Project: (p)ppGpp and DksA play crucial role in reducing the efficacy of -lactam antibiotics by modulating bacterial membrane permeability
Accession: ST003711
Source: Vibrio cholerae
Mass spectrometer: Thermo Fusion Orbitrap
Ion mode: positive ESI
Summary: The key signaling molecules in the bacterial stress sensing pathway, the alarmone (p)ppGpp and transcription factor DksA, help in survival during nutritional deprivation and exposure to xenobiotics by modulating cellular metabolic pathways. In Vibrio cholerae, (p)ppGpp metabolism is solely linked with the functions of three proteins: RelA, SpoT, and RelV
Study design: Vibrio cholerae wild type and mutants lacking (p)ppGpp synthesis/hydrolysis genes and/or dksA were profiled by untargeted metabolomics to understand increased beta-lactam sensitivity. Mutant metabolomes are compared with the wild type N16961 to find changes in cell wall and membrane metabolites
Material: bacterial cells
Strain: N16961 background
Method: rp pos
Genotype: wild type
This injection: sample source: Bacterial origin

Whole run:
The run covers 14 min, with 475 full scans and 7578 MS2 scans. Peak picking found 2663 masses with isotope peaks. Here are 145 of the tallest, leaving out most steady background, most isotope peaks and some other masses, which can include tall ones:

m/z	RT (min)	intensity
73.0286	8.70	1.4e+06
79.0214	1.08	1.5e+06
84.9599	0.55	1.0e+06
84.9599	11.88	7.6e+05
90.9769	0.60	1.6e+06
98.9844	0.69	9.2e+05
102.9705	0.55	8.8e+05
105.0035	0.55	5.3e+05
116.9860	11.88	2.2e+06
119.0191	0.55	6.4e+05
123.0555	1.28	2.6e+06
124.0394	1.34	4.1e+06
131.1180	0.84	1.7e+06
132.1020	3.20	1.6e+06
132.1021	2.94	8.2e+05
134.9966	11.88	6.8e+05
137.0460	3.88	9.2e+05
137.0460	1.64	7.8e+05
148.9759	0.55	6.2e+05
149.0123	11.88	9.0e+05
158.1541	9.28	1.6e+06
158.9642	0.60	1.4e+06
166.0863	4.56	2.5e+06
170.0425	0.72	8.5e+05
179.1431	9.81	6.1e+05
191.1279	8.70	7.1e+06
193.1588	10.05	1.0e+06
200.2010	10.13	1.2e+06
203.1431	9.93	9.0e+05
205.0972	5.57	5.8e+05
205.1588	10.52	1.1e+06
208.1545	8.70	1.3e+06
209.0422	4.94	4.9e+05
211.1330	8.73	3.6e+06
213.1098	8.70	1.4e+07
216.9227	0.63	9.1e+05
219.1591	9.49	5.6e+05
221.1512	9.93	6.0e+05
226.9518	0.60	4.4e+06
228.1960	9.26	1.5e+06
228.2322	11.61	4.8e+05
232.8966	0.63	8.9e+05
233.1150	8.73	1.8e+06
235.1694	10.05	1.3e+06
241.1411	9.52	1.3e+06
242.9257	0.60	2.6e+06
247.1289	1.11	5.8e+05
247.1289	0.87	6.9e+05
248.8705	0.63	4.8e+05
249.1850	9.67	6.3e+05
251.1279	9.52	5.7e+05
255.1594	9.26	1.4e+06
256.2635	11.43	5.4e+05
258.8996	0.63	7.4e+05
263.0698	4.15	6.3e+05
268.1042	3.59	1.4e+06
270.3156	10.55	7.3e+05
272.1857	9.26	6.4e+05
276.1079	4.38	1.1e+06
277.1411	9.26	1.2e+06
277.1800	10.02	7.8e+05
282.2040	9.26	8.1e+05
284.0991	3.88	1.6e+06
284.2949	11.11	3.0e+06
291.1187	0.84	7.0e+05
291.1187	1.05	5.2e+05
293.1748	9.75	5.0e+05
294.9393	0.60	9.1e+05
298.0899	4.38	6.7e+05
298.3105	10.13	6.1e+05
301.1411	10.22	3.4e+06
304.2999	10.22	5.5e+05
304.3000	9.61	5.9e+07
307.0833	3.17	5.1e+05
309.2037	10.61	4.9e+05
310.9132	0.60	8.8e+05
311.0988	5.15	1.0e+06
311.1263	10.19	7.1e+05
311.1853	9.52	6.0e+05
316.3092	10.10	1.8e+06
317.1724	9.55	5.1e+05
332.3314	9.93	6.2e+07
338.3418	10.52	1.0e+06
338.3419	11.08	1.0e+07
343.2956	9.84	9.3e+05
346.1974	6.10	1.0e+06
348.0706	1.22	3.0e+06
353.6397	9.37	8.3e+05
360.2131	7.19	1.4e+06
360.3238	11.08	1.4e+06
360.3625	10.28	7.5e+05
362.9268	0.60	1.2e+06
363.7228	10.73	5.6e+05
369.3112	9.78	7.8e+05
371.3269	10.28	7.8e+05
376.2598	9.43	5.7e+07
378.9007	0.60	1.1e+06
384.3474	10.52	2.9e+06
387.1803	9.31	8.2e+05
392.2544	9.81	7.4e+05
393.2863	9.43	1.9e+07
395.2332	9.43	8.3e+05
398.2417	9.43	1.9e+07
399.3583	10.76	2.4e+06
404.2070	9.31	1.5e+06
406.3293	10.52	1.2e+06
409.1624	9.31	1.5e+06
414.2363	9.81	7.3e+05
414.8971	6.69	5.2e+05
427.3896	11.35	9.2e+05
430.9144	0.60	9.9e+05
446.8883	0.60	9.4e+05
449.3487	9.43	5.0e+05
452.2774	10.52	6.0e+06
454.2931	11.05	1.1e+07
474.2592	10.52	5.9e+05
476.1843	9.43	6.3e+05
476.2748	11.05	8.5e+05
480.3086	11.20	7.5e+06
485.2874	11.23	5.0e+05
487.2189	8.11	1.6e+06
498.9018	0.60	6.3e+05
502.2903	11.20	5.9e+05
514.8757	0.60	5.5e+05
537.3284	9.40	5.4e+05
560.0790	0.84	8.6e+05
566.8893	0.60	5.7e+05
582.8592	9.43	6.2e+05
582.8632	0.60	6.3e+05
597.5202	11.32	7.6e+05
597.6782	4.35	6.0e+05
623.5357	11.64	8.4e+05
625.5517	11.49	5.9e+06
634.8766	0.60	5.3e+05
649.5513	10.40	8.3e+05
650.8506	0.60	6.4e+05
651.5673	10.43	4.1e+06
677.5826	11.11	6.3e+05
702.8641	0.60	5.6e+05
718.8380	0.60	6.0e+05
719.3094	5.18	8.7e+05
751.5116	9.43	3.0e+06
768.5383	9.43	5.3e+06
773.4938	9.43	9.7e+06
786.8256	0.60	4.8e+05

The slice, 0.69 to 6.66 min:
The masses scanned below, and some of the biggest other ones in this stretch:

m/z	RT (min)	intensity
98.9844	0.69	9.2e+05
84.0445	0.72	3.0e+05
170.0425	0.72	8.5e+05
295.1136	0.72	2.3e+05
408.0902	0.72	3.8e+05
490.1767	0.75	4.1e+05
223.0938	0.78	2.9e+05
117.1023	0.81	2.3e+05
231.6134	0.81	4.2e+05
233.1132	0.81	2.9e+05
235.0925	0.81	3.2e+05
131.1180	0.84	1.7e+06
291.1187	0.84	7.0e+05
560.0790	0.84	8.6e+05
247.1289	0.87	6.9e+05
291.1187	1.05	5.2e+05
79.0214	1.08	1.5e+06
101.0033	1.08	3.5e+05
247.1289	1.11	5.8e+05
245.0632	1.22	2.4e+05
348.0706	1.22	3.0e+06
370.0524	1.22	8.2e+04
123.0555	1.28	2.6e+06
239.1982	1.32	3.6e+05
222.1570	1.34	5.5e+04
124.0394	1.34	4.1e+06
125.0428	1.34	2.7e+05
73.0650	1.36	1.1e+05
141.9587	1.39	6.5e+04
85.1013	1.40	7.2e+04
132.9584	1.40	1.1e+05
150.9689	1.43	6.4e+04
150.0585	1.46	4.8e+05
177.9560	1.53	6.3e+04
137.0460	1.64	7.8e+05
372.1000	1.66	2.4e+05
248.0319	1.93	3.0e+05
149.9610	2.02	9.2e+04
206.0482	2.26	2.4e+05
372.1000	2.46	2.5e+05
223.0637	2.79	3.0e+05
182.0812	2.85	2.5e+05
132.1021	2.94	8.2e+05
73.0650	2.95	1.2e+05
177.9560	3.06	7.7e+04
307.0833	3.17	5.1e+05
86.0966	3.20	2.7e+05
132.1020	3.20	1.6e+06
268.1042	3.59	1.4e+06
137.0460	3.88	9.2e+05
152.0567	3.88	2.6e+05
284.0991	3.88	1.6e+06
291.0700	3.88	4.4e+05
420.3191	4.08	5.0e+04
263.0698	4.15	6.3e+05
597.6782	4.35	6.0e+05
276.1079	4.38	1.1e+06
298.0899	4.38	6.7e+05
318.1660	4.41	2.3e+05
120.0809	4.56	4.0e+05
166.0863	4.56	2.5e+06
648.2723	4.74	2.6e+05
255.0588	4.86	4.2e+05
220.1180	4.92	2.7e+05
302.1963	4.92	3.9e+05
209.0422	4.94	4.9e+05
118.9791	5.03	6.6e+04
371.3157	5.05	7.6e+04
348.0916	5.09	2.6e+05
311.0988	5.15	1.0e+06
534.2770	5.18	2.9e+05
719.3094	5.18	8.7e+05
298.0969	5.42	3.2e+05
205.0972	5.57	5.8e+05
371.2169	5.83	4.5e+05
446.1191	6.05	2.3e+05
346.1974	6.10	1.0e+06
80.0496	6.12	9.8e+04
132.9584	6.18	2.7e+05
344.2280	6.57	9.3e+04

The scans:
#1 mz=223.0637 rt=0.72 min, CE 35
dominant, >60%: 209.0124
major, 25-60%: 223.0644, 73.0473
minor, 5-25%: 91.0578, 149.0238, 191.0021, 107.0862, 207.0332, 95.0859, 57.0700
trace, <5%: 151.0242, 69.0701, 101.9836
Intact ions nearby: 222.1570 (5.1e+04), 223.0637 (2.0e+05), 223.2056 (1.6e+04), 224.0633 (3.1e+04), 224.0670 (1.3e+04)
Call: Reads as metal adduct ion. Estimated probability 0.55.

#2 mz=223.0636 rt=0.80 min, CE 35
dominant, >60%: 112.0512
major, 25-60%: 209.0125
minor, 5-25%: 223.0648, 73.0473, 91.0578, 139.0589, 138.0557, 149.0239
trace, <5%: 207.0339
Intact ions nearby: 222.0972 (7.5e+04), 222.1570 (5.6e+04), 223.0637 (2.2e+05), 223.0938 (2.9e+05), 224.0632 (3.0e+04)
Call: Low-mass fragments fit 112.0512 C4H6N3O+. The spectrum may be mixed.

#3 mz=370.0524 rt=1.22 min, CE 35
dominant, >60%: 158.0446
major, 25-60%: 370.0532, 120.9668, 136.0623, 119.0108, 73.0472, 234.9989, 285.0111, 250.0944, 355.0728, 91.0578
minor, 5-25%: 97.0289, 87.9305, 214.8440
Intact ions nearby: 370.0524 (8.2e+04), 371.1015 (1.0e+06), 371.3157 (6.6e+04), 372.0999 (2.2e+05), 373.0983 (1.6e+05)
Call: [M+Na]+ of C10H14N5O7P; best candidate, uncertain: adenosine 5'-monophosphate, Nc1ncnc2c1ncn2C1OC(COP(=O)(O)O)C(O)C1O. Estimated probability 0.58. Class: Purine nucleotides.
Structure candidates for C10H14N5O7P [M+Na]+, most likely first: adenosine 5'-monophosphate, Nc1ncnc2c1ncn2C1OC(COP(=O)(O)O)C(O)C1O (0.58); 3'-AMP, Nc1ncnc2c1ncn2C1OC(CO)C(OP(=O)(O)O)C1O (0.04); N=c1ncn(C2OC(COP(=O)(O)O)C(O)C2O)c2nc[nH]c12 (0.04); 9-(5-O-phosphono-ribofuranosyl)-9H-purin-2-amine, Nc1ncc2ncn(C3OC(COP(=O)(O)O)C(O)C3O)c2n1 (0.03); other (0.31)
Peaks: 370.0532 C10H14N5NaO7P+ (precursor); 158.0446 C5H5N5Na+; 136.0623 C5H6N5+; 119.0108 C5H4NaO2+; 97.0289 C5H5O2+

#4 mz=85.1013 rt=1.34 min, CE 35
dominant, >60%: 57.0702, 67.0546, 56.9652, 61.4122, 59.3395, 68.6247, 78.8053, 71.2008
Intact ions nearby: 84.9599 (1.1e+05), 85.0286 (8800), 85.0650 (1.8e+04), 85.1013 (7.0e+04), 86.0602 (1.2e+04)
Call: Tentative composition C6H13+. Much of the strong signal is not assigned to this ion. The spectrum may be mixed.

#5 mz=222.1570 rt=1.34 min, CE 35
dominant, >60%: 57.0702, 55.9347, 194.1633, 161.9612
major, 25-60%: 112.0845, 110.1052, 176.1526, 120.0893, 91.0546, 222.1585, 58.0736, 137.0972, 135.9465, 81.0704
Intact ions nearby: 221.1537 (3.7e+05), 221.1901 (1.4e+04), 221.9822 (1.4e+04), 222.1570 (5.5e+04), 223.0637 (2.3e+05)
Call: Composition C14H21O2+; not identified further. What was isolated is the M+1 isotope of that ion.

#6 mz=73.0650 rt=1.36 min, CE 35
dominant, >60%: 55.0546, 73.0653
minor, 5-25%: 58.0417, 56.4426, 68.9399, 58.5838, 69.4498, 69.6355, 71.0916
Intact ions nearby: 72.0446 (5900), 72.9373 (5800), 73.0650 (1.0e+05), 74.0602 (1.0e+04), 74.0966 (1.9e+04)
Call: Composition C4H9O+; not identified further. Estimated probability 0.99.
Structure candidates for C4H8O [M+H]+, most likely first: 2-methylpropanal, CC(C)C=O (0.14); Butanone, CCC(C)=O (0.09); other (0.77)
Peaks: 73.0653 C4H9O+ (precursor); 55.0546 C4H7+

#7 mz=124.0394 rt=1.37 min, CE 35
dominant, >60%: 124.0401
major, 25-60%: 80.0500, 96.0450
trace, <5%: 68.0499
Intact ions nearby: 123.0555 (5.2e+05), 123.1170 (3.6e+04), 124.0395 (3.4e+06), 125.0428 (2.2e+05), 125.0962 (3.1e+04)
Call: Likely nicotinic acid, O=C(O)c1cccnc1 (C6H5NO2, [M+H]+). Estimated probability 0.75. Class: Pyridines and derivatives.
Structure candidates for C6H5NO2 [M+H]+, most likely first: nicotinic acid, O=C(O)c1cccnc1 (0.75); Isonicotinic acid, O=C(O)c1ccncc1 (0.07); 1,4-dihydrofuro[3,4-b]pyrrol-6-one, O=C1OCc2cc[nH]c21 (0.03); other (0.15)
Peaks: 124.0401 C6H6NO2+ (precursor); 96.0450 C5H6NO+; 80.0500 C5H6N+; 68.0499 C4H6N+

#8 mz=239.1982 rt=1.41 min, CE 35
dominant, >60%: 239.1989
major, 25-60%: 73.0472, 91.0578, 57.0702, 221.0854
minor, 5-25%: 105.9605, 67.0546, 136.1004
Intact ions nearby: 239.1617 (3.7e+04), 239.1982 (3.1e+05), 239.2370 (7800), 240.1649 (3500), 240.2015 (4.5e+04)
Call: Reads as siloxane background ion. Estimated probability 0.95.

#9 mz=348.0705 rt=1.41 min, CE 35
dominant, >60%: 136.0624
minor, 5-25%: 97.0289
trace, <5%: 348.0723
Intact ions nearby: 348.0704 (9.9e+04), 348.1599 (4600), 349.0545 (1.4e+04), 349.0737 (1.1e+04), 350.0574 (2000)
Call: Appears at about the same time as scan 3, and together they fit one molecule, C10H14N5O7P, as [M+Na]+ there and [M+H]+ here. Likely adenosine 5'-monophosphate, Nc1ncnc2c1ncn2C1OC(COP(=O)(O)O)C(O)C1O (C10H14N5O7P, [M+H]+). Estimated probability 0.81. Class: Purine nucleotides.
Structure candidates for C10H14N5O7P [M+H]+, most likely first: adenosine 5'-monophosphate, Nc1ncnc2c1ncn2C1OC(COP(=O)(O)O)C(O)C1O (0.81); 3'-AMP, Nc1ncnc2c1ncn2C1OC(CO)C(OP(=O)(O)O)C1O (0.03); other (0.16)
Peaks: 348.0723 C10H15N5O7P+ (precursor); 136.0624 C5H6N5+ protonated adenine; 97.0289 C5H5O2+

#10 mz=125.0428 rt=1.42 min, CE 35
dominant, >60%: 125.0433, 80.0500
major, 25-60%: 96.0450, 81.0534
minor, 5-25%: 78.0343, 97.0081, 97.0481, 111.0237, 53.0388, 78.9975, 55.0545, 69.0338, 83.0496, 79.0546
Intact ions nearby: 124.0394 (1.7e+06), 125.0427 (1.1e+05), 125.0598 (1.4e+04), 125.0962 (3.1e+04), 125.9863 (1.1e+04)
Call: Likely nicotinic acid, O=C(O)c1cccnc1 (C6H5NO2, [M+H]+). Estimated probability 0.70. Class: Pyridines and derivatives. What was isolated is the M+1 isotope of that ion.

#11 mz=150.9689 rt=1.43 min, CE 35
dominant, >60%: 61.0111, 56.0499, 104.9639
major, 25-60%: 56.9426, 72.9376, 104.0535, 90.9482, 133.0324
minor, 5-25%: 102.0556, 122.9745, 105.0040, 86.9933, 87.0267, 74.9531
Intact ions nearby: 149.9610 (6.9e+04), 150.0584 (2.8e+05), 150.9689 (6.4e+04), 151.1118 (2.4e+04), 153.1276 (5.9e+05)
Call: Likely iron adduct ion: FeC2H7O4+. Estimated probability 0.97.

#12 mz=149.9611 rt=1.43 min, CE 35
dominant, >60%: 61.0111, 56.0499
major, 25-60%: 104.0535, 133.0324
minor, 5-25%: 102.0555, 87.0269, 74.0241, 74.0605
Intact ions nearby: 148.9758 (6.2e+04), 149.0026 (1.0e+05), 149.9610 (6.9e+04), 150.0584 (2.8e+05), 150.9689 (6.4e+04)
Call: No confident match or formula. The spectrum may be mixed.

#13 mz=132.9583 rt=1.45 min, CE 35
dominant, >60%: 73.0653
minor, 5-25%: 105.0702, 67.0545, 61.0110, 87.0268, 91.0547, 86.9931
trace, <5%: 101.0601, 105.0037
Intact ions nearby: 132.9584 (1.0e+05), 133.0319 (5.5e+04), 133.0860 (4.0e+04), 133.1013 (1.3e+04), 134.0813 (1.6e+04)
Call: No annotation. The spectrum may be mixed.

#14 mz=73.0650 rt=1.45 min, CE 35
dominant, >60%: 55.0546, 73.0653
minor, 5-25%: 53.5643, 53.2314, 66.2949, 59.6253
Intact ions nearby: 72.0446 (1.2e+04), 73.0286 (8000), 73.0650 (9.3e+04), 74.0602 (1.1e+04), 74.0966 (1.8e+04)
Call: Composition C4H9O+; not identified further. This scan alone may not settle the call. Estimated probability 0.97.
Structure candidates for C4H8O [M+H]+, most likely first: 2-methylpropanal, CC(C)C=O (0.13); Butanone, CCC(C)=O (0.05); other (0.82)
Peaks: 73.0653 C4H9O+ (precursor); 55.0546 C4H7+

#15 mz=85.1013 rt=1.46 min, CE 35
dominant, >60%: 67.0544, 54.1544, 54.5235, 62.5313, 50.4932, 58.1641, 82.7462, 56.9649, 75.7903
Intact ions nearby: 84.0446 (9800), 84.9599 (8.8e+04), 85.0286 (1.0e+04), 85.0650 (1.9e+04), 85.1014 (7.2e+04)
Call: Tentative composition C6H13+. Much of the strong signal is not assigned to this ion. The spectrum may be mixed.

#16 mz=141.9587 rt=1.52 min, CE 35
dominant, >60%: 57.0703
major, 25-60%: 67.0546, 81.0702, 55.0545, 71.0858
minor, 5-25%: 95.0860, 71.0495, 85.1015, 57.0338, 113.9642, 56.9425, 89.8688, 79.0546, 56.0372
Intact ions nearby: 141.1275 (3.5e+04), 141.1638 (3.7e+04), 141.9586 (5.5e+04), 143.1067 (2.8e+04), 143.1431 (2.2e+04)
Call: Precursor loses CO to 113.9642.

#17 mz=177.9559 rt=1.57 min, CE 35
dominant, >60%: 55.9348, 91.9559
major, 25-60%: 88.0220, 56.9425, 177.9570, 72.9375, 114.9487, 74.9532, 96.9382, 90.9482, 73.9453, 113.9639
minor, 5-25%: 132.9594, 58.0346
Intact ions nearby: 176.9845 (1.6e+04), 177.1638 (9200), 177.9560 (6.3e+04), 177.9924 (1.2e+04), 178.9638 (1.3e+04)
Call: Reads as inorganic or metal-containing ion. Estimated probability 0.80.

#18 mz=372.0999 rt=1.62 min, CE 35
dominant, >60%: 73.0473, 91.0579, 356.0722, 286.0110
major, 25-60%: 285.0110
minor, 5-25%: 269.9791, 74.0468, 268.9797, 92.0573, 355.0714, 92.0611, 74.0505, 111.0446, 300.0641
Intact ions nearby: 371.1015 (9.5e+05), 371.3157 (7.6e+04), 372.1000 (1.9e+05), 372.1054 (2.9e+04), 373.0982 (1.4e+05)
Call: Low-mass fragments fit 111.0446 C6H7O2+.

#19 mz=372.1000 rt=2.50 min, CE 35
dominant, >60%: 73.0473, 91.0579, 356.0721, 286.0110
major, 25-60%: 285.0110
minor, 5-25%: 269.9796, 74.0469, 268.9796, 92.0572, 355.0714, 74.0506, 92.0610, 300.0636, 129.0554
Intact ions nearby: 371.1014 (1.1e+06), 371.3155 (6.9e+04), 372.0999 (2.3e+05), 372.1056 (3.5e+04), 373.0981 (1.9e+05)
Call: Low-mass fragments fit 129.0554 C6H9O3+.

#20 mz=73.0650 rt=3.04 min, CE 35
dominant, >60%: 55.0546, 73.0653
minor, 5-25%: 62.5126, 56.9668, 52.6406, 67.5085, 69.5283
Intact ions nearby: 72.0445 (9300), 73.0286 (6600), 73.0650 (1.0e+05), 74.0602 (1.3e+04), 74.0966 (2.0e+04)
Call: Likely formula C4H8O ([M+H]+, ion C4H9O+). Estimated probability 0.89. Class: Organooxygen compounds. This scan alone may not settle the call.
Structure candidates for C4H8O [M+H]+, most likely first: Butanone, CCC(C)=O (0.29); 2-methylpropanal, CC(C)C=O (0.08); 3-Buten-1-ol, C=CCCO (0.06); Cyclobutanol, OC1CCC1 (0.05); other (0.52)
Peaks: 73.0653 C4H9O+ (precursor); 55.0546 C4H7+

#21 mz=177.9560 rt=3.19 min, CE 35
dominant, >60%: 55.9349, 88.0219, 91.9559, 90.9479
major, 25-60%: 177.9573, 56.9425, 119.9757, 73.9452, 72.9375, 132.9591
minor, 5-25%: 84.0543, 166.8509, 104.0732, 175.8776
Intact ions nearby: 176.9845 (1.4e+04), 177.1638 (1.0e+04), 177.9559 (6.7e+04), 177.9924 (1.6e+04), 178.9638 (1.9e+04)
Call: Reads as inorganic or metal-containing ion. Estimated probability 0.80.

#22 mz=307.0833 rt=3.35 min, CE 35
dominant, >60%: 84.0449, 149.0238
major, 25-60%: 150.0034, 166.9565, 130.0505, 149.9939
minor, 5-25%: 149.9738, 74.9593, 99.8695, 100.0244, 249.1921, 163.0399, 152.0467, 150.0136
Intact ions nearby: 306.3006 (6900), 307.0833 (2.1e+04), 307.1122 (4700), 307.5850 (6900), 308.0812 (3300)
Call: Reads as multiply charged ion. Another ion of the same compound would help confirm this. Estimated probability 0.90.

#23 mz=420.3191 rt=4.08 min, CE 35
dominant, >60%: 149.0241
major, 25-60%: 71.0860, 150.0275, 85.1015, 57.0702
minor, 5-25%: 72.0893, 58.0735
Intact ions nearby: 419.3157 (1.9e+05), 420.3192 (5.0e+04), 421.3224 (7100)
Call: [M+H]+ of C26H42O4; a weak lead is Diisononyl phthalate, CC(C)CCCCCCOC(=O)c1ccccc1C(=O)OCCCCCCC(C)C or something close to it. Estimated probability 0.54. Class: Benzene and substituted derivatives. What was isolated is the M+1 isotope of that ion.

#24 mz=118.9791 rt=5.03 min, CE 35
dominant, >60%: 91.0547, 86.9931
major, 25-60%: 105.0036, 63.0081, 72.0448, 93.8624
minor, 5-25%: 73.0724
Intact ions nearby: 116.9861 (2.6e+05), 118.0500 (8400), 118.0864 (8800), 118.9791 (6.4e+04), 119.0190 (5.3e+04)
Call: No confident match or formula. The spectrum may be mixed.

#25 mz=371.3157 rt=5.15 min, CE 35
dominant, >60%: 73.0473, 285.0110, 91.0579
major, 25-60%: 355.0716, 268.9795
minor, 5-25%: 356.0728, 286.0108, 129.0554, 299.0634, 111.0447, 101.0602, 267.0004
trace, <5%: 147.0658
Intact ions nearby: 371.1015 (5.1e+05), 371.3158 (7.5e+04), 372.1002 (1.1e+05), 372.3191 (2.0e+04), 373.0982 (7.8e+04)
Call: Composition C22H43O4+; not identified further. Much of the strong signal is not assigned to this ion. The spectrum may be mixed.

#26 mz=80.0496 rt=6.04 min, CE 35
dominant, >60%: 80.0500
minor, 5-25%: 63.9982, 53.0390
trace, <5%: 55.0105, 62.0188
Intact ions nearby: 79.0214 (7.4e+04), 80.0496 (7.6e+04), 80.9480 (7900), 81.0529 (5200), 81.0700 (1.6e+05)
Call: Tentative composition C5H6N+.

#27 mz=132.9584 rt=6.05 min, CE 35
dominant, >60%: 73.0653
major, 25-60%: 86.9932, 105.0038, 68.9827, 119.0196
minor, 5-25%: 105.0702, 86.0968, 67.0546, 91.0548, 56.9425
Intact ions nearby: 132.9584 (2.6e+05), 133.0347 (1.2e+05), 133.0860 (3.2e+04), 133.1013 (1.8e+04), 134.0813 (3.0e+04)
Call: No annotation.

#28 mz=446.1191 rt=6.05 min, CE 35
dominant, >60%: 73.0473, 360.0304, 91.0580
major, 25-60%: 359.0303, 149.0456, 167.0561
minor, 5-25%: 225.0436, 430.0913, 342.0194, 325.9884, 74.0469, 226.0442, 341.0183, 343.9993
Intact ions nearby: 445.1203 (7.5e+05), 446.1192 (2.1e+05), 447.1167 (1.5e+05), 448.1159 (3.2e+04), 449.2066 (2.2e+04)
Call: Reads as siloxane background ion. Estimated probability 0.95.

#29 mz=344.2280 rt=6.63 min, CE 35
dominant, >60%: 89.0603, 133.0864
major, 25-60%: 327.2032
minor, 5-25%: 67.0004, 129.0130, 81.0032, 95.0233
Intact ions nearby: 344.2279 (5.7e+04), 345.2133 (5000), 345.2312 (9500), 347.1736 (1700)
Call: [M+NH4]+ of C14H30O8: heptaethylene glycol, OCCOCCOCCOCCOCCOCCOCCO. Estimated probability 0.91. Class: Organooxygen compounds.
Structure candidates for C14H30O8 [M+NH4]+, most likely first: heptaethylene glycol, OCCOCCOCCOCCOCCOCCOCCO (0.91); other (0.09)
Peaks: 327.2032 C14H31O8+; 133.0864 C6H13O3+ (*CCOCCOCCO); 89.0603 C4H9O2+ (*CCOCCO)

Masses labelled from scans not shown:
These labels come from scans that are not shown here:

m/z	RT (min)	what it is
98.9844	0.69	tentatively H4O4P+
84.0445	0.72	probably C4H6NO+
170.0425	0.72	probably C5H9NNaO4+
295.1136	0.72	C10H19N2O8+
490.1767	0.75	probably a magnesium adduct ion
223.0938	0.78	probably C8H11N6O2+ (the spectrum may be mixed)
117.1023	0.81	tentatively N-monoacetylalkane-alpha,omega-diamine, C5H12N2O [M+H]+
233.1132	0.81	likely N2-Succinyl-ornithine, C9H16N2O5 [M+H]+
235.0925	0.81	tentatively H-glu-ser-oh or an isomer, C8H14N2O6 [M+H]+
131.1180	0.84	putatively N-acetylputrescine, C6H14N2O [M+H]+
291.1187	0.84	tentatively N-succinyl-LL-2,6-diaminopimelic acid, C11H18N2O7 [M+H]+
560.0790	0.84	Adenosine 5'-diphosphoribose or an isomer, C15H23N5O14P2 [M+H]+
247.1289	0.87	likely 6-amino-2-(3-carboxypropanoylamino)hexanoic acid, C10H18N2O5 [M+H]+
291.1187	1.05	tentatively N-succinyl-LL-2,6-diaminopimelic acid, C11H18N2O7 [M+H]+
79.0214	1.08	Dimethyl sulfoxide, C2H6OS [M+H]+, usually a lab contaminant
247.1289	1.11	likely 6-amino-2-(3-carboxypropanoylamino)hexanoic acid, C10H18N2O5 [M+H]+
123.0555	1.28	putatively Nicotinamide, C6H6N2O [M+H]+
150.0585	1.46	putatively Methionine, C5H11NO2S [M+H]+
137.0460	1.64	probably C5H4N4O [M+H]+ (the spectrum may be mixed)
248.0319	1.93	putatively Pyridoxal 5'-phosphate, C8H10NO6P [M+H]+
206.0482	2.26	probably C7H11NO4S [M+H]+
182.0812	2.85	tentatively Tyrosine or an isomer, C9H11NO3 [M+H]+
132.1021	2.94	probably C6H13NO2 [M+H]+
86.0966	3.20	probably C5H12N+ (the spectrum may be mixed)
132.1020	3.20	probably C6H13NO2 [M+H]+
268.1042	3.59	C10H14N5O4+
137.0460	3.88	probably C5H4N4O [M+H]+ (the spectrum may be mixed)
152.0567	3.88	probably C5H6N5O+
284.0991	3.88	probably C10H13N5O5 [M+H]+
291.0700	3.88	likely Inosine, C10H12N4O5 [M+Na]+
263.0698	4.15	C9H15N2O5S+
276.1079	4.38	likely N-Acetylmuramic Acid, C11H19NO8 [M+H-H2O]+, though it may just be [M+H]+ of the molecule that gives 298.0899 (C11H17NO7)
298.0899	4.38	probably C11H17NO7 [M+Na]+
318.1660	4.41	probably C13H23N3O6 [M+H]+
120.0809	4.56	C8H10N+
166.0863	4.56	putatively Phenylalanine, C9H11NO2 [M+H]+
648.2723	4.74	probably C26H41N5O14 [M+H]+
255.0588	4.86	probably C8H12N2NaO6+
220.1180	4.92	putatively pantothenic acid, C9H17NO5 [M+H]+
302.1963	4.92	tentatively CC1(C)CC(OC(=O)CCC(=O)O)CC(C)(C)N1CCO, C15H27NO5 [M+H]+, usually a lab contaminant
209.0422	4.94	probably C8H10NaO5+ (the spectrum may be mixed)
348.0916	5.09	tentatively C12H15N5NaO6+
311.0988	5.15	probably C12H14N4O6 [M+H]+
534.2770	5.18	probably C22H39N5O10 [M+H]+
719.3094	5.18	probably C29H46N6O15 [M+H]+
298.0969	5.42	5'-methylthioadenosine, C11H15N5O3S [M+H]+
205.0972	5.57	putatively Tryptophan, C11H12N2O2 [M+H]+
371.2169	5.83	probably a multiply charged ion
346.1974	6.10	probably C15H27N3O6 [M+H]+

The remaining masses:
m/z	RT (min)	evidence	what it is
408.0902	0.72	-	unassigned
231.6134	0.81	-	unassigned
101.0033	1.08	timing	probably [M+Na]+ of the molecule that gives 79.0214 (Dimethyl sulfoxide), usually a lab contaminant
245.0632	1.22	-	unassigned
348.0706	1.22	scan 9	likely adenosine 5'-monophosphate, C10H14N5O7P [M+H]+
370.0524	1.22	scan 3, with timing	probably [M+Na]+ of the molecule that gives 348.0706 (likely adenosine 5'-monophosphate)
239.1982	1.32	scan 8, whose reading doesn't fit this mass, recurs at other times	unassigned (perhaps background, or a peak's tail)
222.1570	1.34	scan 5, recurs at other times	perhaps an isotope peak of C14H21O2+ (perhaps background, or a peak's tail)
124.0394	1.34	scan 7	likely nicotinic acid, C6H5NO2 [M+H]+
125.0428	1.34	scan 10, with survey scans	probably an isotope peak of 124.0394
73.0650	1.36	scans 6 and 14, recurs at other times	C4H9O+ (perhaps background, or a peak's tail)
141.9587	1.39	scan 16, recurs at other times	unassigned (perhaps background, or a peak's tail)
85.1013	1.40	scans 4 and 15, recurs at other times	tentatively C6H13+ (the spectrum may be mixed) (perhaps background, or a peak's tail)
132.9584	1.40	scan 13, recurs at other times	unassigned (perhaps background, or a peak's tail)
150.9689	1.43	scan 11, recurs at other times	probably an iron adduct ion (perhaps background, or a peak's tail)
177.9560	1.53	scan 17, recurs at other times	probably an inorganic or metal-containing ion (perhaps background, or a peak's tail)
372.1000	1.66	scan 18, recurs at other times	unassigned (perhaps background, or a peak's tail)
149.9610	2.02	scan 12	unassigned
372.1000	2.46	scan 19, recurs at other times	unassigned (perhaps background, or a peak's tail)
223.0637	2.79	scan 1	probably a metal adduct ion
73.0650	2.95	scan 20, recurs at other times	probably C4H8O [M+H]+ (perhaps background, or a peak's tail)
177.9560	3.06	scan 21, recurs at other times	probably an inorganic or metal-containing ion (perhaps background, or a peak's tail)
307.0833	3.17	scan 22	probably a multiply charged ion
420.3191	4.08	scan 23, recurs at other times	perhaps an isotope peak of C26H43O4+ (perhaps background, or a peak's tail)
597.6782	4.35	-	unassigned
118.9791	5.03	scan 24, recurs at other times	unassigned (perhaps background, or a peak's tail)
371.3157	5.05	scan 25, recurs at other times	probably C22H43O4+ (the spectrum may be mixed) (perhaps background, or a peak's tail)
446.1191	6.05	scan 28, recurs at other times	probably a siloxane background ion (perhaps background, or a peak's tail)
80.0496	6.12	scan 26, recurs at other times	tentatively C5H6N+ (perhaps background, or a peak's tail)
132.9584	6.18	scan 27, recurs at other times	unassigned (perhaps background, or a peak's tail)
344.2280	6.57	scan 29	heptaethylene glycol, C14H30O8 [M+NH4]+, usually a lab contaminant

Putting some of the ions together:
- At 1.08 min, 2 masses probably come from one molecule, Dimethyl sulfoxide (C2H6OS), usually a lab contaminant: 79.0214 [M+H]+ and 101.0033 [M+Na]+.
- At 1.22 min, 2 masses probably come from one molecule, likely adenosine 5'-monophosphate (C10H14N5O7P): 348.0706 [M+H]+ and 370.0524 [M+Na]+.